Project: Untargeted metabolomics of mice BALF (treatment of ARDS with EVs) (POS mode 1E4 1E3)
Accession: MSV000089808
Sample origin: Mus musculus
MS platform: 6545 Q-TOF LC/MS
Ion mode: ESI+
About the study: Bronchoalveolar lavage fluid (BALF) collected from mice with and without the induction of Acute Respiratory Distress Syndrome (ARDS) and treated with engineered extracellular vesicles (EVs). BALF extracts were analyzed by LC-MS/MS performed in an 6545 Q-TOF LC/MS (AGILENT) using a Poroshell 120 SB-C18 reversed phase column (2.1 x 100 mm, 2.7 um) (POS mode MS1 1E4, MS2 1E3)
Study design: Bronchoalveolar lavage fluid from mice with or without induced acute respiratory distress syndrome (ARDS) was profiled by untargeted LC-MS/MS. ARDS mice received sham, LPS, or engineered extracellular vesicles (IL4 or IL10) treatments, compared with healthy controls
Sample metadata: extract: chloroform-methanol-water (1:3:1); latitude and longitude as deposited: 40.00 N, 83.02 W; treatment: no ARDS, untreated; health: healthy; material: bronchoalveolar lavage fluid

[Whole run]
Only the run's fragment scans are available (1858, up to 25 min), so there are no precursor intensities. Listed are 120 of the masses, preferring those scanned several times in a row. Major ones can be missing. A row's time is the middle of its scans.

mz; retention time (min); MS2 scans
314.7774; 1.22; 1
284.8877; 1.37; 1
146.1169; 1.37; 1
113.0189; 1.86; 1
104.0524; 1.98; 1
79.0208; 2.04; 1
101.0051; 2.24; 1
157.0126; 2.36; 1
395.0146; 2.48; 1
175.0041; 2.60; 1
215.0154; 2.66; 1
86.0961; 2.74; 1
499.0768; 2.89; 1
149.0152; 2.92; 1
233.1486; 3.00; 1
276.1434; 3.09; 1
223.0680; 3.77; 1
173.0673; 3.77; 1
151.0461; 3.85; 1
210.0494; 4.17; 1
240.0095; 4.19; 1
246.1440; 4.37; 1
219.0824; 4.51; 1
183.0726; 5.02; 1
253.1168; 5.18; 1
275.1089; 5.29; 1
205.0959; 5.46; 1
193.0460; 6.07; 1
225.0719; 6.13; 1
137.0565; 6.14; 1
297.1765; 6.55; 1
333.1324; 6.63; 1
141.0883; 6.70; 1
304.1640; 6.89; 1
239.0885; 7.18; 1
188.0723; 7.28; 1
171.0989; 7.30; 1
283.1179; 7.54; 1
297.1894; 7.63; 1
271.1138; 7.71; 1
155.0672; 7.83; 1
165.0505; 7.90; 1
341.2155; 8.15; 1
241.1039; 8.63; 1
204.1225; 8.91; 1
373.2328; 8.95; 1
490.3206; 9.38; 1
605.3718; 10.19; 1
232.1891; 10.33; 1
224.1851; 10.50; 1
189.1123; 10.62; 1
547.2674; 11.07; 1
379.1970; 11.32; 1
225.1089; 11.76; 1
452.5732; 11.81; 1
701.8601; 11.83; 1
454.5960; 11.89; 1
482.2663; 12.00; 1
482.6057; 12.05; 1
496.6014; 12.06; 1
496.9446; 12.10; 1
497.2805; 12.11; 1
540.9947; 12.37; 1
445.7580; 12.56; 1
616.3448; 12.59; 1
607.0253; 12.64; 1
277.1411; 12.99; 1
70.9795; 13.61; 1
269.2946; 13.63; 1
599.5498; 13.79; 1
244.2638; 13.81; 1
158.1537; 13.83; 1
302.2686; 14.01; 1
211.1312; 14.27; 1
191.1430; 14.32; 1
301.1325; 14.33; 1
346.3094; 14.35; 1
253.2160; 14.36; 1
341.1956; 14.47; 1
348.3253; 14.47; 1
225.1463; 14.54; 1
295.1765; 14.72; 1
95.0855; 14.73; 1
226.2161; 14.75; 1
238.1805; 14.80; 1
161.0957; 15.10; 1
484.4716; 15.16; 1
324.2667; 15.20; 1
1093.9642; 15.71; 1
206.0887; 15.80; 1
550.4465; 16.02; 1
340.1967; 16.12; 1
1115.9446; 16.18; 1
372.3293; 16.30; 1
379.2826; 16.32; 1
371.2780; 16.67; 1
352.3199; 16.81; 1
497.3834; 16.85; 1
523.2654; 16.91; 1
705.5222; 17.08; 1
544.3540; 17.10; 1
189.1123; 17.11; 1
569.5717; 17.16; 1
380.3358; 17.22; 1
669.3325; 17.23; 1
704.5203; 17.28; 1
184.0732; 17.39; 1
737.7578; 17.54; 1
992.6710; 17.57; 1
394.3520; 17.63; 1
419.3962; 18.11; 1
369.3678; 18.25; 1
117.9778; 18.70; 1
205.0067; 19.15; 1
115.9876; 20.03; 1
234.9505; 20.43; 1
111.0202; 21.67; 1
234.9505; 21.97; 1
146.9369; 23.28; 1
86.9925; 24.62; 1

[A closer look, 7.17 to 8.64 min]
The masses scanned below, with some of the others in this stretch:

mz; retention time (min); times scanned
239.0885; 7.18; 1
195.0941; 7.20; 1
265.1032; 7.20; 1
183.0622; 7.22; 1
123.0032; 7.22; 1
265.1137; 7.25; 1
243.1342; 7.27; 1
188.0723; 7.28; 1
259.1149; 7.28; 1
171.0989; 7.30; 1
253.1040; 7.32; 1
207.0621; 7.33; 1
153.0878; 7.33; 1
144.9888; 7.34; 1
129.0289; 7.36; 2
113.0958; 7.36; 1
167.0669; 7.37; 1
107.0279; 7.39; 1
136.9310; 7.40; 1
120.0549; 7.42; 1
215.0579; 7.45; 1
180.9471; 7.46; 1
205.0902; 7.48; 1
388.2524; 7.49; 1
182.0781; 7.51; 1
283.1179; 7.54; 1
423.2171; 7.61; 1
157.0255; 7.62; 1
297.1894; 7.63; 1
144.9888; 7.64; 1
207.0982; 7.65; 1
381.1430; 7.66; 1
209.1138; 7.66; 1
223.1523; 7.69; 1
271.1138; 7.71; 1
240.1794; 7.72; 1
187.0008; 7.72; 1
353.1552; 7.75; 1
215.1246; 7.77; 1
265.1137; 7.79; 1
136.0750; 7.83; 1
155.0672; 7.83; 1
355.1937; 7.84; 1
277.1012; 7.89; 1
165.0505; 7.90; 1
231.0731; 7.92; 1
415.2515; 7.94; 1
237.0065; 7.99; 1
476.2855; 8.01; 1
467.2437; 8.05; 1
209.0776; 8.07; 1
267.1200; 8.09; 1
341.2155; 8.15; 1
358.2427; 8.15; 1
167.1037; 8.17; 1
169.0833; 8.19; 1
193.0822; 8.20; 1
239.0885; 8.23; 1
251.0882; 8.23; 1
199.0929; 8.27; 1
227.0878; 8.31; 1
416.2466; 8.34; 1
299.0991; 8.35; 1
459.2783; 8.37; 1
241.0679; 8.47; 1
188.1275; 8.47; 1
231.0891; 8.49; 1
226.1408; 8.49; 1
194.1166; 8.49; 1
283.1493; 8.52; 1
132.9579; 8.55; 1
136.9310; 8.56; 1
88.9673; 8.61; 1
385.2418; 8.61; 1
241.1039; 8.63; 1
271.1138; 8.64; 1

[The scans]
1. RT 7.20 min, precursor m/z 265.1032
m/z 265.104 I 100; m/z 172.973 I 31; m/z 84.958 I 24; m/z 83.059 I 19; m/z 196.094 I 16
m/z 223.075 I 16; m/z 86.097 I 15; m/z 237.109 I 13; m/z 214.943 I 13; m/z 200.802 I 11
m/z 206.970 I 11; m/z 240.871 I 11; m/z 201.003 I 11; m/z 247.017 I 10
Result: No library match. Formula: undetermined. Precursor loses CO to 237.109.

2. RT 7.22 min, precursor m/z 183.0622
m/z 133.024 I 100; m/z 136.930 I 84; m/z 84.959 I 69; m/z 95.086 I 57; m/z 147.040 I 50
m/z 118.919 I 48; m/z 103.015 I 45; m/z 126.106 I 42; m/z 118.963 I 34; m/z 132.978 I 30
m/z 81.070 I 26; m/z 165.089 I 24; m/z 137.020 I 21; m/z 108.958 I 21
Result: Tentative composition C7H12NaO4+. Some main peaks are unassigned, so the spectrum may be mixed.

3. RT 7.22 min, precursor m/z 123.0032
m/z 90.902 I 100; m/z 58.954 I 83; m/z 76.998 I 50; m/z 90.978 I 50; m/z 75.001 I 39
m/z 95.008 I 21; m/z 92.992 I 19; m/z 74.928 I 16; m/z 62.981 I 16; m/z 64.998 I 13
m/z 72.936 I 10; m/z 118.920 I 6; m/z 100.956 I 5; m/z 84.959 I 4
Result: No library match. Formula: undetermined. Precursor loses CO to 95.008, CH2O to 92.992, CH2O2 to 76.998, CH4S to 75.001.

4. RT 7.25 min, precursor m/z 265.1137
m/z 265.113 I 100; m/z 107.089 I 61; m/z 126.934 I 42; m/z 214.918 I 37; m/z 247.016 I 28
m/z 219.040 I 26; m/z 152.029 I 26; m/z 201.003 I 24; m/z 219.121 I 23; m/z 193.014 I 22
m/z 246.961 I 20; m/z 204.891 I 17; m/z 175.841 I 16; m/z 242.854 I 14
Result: The ion is C11H18N2NaO4+. Another ion of the same compound would help confirm this. Some main peaks are unassigned, so the spectrum may be mixed.

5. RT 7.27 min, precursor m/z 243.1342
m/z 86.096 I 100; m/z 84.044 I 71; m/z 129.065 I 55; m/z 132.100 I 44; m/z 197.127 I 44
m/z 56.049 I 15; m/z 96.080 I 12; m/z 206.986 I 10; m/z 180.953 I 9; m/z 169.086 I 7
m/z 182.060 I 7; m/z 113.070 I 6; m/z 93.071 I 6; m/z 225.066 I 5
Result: Likely formula C11H18N2O4 ([M+H]+, ion C11H19N2O4+). Estimated probability 0.80. Likely class: Carboxylic acids and derivatives.
Peak formulas, by exact mass:
  197.127 C10H17N2O2+
  169.086 C9H13O3+
  132.100 C6H14NO2+
  129.065 C5H9N2O2+
  113.070 C5H9N2O+
  96.080 C6H10N+
  86.096 C5H12N+
  84.044 C4H6NO+
  56.049 C3H6N+
Candidates for C11H18N2O4 [M+H]+, with the chance of each:
  3-(5-butan-2-yl-3,6-dioxopiperazin-2-yl)propanoic acid, CCC(C)C1NC(=O)C(CCC(=O)O)NC1=O 0.07
  PyroglutamylIsoleucine, CCC(C)C(NC(=O)C1CCC(=O)N1)C(=O)O 0.06
  Pyroglutamylleucine, CC(C)CC(NC(=O)C1CCC(=O)N1)C(=O)O 0.05
  other 0.82

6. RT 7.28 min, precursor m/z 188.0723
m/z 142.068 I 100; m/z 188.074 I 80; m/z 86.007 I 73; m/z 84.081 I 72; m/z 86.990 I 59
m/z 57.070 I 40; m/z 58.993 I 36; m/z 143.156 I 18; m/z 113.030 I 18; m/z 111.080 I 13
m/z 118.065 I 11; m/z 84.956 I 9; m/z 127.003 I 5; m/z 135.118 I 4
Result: Likely formula C8H13NO2S ([M+H]+, ion C8H14NO2S+). Estimated probability 0.88. Likely class: Carboxylic acids and derivatives.
Peak formulas, by exact mass:
  188.074 C8H14NO2S+ (precursor)
  142.068 C7H12NS+
  118.065 C8H8N+
  111.080 C7H11O+
  86.990 C3H3OS+
  86.007 C3H4NS+
  84.081 C5H10N+
  57.070 C4H9+
Candidates for C8H13NO2S [M+H]+, with the chance of each:
  2-butan-2-yl-4,5-dihydro-1,3-thiazole-4-carboxylic acid, CCC(C)C1=NC(C(=O)O)CS1 0.34
  CCCCC1=NC(C(=O)O)CS1 (in silico) 0.11
  other 0.55

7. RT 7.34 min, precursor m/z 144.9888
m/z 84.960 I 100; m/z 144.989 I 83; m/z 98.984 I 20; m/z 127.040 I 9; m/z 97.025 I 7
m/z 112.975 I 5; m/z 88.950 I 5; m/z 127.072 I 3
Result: Likely inorganic or metal-containing ion. Estimated probability 0.80.

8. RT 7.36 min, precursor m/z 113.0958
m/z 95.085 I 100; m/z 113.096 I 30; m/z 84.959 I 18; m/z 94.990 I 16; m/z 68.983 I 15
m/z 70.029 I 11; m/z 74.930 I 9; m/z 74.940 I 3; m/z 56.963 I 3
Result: Likely formula C7H12O ([M+H]+, ion C7H13O+). Estimated probability 0.85.
Peak formulas, by exact mass:
  113.096 C7H13O+ (precursor)
  95.085 C7H11+
Candidates for C7H12O [M+H]+, with the chance of each:
  2-methylcyclohexanone, CC1CCCCC1=O 0.44
  4-methylcyclohexanone, CC1CCC(=O)CC1 0.12
  5-Methyl-5-hexen-2-one, C=C(C)CCC(C)=O 0.05
  3-methylcyclohexanone, CC1CCCC(=O)C1 0.03
  5-Hepten-2-one, CC=CCCC(C)=O 0.03
  other 0.33

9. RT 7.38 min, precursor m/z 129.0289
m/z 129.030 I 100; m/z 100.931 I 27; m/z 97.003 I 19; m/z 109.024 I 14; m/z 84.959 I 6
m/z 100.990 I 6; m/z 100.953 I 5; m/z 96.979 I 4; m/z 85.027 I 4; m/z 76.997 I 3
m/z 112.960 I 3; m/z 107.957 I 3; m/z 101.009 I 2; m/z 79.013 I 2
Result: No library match. Formula: undetermined. Precursor loses HF to 109.024, CH4O to 97.003.

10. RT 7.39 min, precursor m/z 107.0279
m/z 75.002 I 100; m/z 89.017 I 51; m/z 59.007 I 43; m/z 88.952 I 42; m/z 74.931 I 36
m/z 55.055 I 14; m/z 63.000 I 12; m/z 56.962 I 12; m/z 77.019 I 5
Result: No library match. Formula: undetermined. Precursor loses H2O to 89.017, CH4O to 75.002.

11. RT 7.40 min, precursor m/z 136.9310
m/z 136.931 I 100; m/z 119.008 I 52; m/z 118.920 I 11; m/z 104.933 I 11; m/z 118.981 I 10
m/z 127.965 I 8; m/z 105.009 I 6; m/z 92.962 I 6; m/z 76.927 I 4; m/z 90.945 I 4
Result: Likely inorganic or metal-containing ion. This scan alone may not settle the call. Estimated probability 0.71.

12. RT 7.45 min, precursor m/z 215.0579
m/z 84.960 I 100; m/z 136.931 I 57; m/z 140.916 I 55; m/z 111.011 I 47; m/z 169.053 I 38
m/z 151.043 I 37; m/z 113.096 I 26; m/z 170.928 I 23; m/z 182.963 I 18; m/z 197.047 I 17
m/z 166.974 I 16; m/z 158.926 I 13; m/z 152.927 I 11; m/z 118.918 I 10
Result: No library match. Formula: undetermined. Precursor loses H2O to 197.047, CH2O2 to 169.053.

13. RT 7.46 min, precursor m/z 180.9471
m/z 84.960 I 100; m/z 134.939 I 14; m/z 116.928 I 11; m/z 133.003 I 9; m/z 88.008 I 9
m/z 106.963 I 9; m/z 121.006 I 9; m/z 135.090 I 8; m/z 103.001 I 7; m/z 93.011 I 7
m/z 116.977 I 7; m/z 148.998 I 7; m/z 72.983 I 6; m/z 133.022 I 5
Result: Likely inorganic or metal-containing ion. Estimated probability 0.80.

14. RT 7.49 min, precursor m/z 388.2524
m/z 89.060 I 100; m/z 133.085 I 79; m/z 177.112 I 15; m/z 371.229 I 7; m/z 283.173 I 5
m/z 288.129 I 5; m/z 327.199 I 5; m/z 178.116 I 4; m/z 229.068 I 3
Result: [M+NH4]+ of C16H34O9, probably Octaethylene glycol, OCCOCCOCCOCCOCCOCCOCCOCCO. Estimated probability 0.88. Likely class: Organooxygen compounds.
Peak formulas, by exact mass:
  327.199 C14H31O8+ (piece *OCCOCCOCCOCCOCCOCCOCCO)
  288.129 C9H22NO9+
  283.173 C12H27O7+ (piece *OCCOCCOCCOCCOCCOCCO)
  177.112 C8H17O4+ (piece *CCOCCOCCOCCO)
  133.085 C6H13O3+ (piece *CCOCCOCCO)
  89.060 C4H9O2+ (piece *CCOCCO)
Candidates for C16H34O9 [M+NH4]+, with the chance of each:
  Octaethylene glycol, OCCOCCOCCOCCOCCOCCOCCOCCO 0.88
  other 0.12

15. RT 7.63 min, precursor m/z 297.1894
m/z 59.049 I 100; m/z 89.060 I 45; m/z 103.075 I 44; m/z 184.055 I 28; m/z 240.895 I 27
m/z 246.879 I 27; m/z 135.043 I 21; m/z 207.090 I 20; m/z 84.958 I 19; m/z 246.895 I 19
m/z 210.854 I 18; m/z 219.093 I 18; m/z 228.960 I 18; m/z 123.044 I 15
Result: Tentative composition C13H29O7+. Some main peaks are unassigned, so the spectrum may be mixed.

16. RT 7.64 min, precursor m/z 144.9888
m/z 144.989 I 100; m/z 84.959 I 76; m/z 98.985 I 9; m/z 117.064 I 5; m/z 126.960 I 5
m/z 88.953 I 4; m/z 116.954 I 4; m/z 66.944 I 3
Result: Likely inorganic or metal-containing ion. Estimated probability 0.80.

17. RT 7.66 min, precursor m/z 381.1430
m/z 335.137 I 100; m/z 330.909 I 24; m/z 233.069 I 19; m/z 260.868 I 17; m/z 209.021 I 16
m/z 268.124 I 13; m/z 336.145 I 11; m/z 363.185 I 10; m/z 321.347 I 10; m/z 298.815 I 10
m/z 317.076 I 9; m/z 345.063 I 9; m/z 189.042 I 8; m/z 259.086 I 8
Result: Likely formula C21H20N2O5 ([M+H]+, ion C21H21N2O5+). Estimated probability 0.82.
Peak formulas, by exact mass:
  336.145 C20H20N2O3+•
  335.137 C20H19N2O3+
  259.086 C17H11N2O+
  233.069 C15H9N2O+

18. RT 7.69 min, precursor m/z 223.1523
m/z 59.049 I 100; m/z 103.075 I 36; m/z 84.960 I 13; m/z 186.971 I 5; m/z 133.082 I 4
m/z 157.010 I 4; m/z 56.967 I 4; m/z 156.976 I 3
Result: Tentative composition C10H23O5+. Another ion of the same compound would help confirm this. Estimated probability 0.72.
Peak formulas, by exact mass:
  103.075 C5H11O2+
  59.049 C3H7O+

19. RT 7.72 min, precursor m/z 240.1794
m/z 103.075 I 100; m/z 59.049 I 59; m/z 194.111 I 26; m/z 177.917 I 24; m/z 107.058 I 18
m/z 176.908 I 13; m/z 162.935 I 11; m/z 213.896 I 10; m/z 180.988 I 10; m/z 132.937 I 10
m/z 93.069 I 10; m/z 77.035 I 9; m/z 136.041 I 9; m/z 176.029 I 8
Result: Tentatively Tetraglyme, COCCOCCOCCOCCOC (C10H22O5, [M+NH4]+). Estimated probability 0.67. Likely class: Organooxygen compounds.
Peak formulas, by exact mass:
  103.075 C5H11O2+
  93.069 C7H9+
  59.049 C3H7O+
Candidates for C10H22O5 [M+NH4]+, with the chance of each:
  Tetraglyme, COCCOCCOCCOCCOC 0.67
  other 0.33

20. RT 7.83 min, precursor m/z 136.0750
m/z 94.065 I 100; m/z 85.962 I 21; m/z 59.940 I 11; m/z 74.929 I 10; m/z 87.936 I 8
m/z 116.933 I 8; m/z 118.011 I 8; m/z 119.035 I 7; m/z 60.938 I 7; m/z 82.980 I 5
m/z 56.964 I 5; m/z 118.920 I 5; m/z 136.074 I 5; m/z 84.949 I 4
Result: The ion is C8H10NO+. Estimated probability 0.95.
Peak formulas, by exact mass:
  136.074 C8H10NO+ (precursor)
  94.065 C6H8N+

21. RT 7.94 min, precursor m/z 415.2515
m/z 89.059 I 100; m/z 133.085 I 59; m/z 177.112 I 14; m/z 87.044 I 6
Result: Formula C18H38O10, ion [M+H]+. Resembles Nonaethylene glycol (OCCOCCOCCOCCOCCOCCOCCOCCOCCO) but not peak for peak; possibly an isomer. Class: Organic oxygen compounds / Organooxygen compounds.
Peak formulas, by exact mass:
  177.112 C8H17O4+
  133.085 C6H13O3+
  89.059 C4H9O2+
  87.044 C4H7O2+

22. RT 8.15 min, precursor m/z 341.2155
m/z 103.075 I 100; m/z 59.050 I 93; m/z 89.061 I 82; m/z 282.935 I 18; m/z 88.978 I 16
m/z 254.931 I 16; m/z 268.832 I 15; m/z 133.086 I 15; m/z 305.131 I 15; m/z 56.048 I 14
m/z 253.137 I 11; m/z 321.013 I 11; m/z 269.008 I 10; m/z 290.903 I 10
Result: Likely formula C15H32O8 ([M+H]+, ion C15H33O8+). Estimated probability 0.94.
Peak formulas, by exact mass:
  133.086 C6H13O3+
  103.075 C5H11O2+
  89.061 C4H9O2+
  59.050 C3H7O+
Candidates for C15H32O8 [M+H]+, with the chance of each:
  COCCOCCOCCOCCOCCOCCOCCO 0.49
  COCCOCCOCCOCOCCOCCOCCOC 0.04
  other 0.47

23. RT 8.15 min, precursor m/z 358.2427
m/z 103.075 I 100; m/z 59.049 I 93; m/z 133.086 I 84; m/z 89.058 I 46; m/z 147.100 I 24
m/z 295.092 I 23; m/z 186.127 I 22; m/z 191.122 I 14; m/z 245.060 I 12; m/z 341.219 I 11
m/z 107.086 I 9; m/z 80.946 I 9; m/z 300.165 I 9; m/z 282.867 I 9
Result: Elutes with scan 22, and the two masses fit one molecule, C15H32O8, as [M+H]+ there and [M+NH4]+ here. So this ion is probably C15H36NO8+.
Peak formulas, by exact mass:
  300.165 C11H26NO8+
  186.127 C13H16N+
  133.086 C6H13O3+
  103.075 C5H11O2+
  89.058 C4H9O2+
  59.049 C3H7O+

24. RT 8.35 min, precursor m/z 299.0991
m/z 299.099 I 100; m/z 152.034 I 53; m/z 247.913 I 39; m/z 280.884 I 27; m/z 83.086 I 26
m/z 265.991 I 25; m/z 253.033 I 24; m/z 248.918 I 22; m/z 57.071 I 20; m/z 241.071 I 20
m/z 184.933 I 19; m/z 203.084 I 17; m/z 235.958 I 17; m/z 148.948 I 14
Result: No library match. Formula: undetermined.

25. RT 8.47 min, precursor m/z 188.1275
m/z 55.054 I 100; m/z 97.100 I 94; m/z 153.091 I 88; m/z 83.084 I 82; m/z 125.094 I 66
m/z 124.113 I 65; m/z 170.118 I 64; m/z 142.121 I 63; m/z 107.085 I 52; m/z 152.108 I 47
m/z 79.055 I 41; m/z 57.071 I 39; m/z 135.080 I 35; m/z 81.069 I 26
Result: Likely formula C9H17NO3 ([M+H]+, ion C9H18NO3+). Estimated probability 0.89.
Peak formulas, by exact mass:
  170.118 C9H16NO2+
  153.091 C9H13O2+
  142.121 C8H16NO+
  135.080 C9H11O+
  125.094 C8H13O+
  124.113 C8H14N+
  107.085 C8H11+
  97.100 C7H13+
  81.069 C6H9+
  79.055 C6H7+
  57.071 C4H9+
  55.054 C4H7+

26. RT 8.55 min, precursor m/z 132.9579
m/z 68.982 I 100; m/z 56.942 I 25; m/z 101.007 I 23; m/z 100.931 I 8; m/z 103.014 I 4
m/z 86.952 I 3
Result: Likely inorganic or metal-containing ion. Estimated probability 0.80.

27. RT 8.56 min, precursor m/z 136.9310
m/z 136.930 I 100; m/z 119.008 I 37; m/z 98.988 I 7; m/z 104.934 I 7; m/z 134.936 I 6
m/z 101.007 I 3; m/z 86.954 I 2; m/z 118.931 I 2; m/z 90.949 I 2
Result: Likely inorganic or metal-containing ion. This scan alone may not settle the call. Estimated probability 0.67.

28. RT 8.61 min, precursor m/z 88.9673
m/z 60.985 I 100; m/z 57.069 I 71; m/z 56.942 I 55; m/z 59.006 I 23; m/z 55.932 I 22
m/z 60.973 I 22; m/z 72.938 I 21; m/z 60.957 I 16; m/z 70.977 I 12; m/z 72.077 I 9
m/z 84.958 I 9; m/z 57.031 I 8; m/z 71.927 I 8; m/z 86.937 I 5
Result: Likely inorganic or metal-containing ion. Estimated probability 0.80.

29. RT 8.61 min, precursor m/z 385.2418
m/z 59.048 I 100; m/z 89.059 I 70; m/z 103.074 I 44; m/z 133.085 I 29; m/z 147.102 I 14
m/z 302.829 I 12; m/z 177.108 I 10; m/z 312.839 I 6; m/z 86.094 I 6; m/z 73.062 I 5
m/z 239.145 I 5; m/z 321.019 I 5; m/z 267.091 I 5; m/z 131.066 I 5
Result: Tentatively COCCOCCOCCOCCOCCOCCOCCOCCO (C17H36O9, [M+H]+). This scan alone may not settle the call. Estimated probability 0.65.
Peak formulas, by exact mass:
  147.102 C7H15O3+
  133.085 C6H13O3+
  103.074 C5H11O2+
  89.059 C4H9O2+
  59.048 C3H7O+
Candidates for C17H36O9 [M+H]+, with the chance of each:
  COCCOCCOCCOCCOCCOCCOCCOCCO 0.65
  other 0.35

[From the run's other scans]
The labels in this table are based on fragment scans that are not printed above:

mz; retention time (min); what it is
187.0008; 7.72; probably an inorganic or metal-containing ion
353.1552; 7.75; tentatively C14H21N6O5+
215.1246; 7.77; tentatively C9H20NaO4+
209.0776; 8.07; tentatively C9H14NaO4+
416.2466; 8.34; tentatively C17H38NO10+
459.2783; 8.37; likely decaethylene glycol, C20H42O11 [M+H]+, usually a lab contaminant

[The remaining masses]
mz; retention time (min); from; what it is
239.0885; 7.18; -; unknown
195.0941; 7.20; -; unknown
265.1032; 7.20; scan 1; unknown
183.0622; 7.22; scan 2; tentatively C7H12NaO4+ (the spectrum may be mixed)
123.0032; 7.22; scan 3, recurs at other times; unknown (perhaps background, or a peak's tail)
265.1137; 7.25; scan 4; probably C11H18N2NaO4+ (the spectrum may be mixed)
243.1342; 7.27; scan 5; probably C11H18N2O4 [M+H]+
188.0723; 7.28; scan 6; probably C8H13NO2S [M+H]+
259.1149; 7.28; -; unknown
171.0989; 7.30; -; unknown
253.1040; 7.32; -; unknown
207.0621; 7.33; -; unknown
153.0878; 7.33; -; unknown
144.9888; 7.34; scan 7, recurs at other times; probably an inorganic or metal-containing ion (perhaps background, or a peak's tail)
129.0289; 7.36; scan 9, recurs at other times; unknown (perhaps background, or a peak's tail)
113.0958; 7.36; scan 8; probably C7H12O [M+H]+
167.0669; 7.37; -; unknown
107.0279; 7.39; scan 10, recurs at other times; unknown (perhaps background, or a peak's tail)
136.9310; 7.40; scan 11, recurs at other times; probably an inorganic or metal-containing ion (perhaps background, or a peak's tail)
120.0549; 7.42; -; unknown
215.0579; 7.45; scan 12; unknown
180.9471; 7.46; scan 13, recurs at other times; probably an inorganic or metal-containing ion (perhaps background, or a peak's tail)
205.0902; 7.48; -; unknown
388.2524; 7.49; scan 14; likely Octaethylene glycol, C16H34O9 [M+NH4]+, usually a lab contaminant
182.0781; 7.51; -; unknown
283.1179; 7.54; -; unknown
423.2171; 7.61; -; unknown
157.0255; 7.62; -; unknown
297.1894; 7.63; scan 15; tentatively C13H29O7+ (the spectrum may be mixed), in a PEG-type series, so probably a contaminant
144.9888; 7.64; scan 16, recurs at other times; probably an inorganic or metal-containing ion (perhaps background, or a peak's tail)
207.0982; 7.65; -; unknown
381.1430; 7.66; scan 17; probably C21H20N2O5 [M+H]+
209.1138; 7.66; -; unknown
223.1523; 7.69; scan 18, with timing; probably [M+H]+ of the molecule that gives 240.1794 (tentatively Tetraglyme), usually a lab contaminant
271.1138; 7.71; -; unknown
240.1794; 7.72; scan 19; tentatively Tetraglyme, C10H22O5 [M+NH4]+, usually a lab contaminant
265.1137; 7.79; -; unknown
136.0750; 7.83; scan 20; C8H10NO+
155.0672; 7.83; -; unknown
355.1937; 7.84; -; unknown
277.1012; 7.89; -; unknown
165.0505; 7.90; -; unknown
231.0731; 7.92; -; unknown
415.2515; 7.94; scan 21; tentatively Nonaethylene glycol or an isomer, C18H38O10 [M+H]+, usually a lab contaminant
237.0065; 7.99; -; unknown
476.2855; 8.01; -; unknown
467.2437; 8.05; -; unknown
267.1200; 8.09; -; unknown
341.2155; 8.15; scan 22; probably C15H32O8 [M+H]+, in a PEG-type series, so probably a contaminant
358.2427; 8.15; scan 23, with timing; probably [M+NH4]+ of the molecule that gives 341.2155 (C15H32O8), in a PEG-type series, so probably a contaminant
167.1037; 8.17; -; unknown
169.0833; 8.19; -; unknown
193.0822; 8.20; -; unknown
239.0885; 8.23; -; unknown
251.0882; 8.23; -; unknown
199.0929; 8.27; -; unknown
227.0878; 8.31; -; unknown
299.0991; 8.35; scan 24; unknown
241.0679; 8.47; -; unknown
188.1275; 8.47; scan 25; probably C9H17NO3 [M+H]+
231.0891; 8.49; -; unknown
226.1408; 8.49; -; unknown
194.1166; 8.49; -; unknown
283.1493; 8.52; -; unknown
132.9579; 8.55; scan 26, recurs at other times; probably an inorganic or metal-containing ion (perhaps background, or a peak's tail)
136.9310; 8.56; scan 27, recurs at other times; probably an inorganic or metal-containing ion (perhaps background, or a peak's tail)
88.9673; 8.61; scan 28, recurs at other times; probably an inorganic or metal-containing ion (perhaps background, or a peak's tail)
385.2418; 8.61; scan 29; tentatively COCCOCCOCCOCCOCCOCCOCCOCCO, C17H36O9 [M+H]+, usually a lab contaminant
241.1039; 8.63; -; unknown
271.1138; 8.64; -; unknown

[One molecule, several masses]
- At 7.72 min, 2 masses probably come from one molecule, tentatively Tetraglyme (C10H22O5), usually a lab contaminant: 240.1794 [M+NH4]+ and 223.1523 [M+H]+.
- At 8.15 min, 2 masses probably come from one molecule, C15H32O8, in a PEG-type series, so probably a contaminant: 341.2155 [M+H]+ and 358.2427 [M+NH4]+.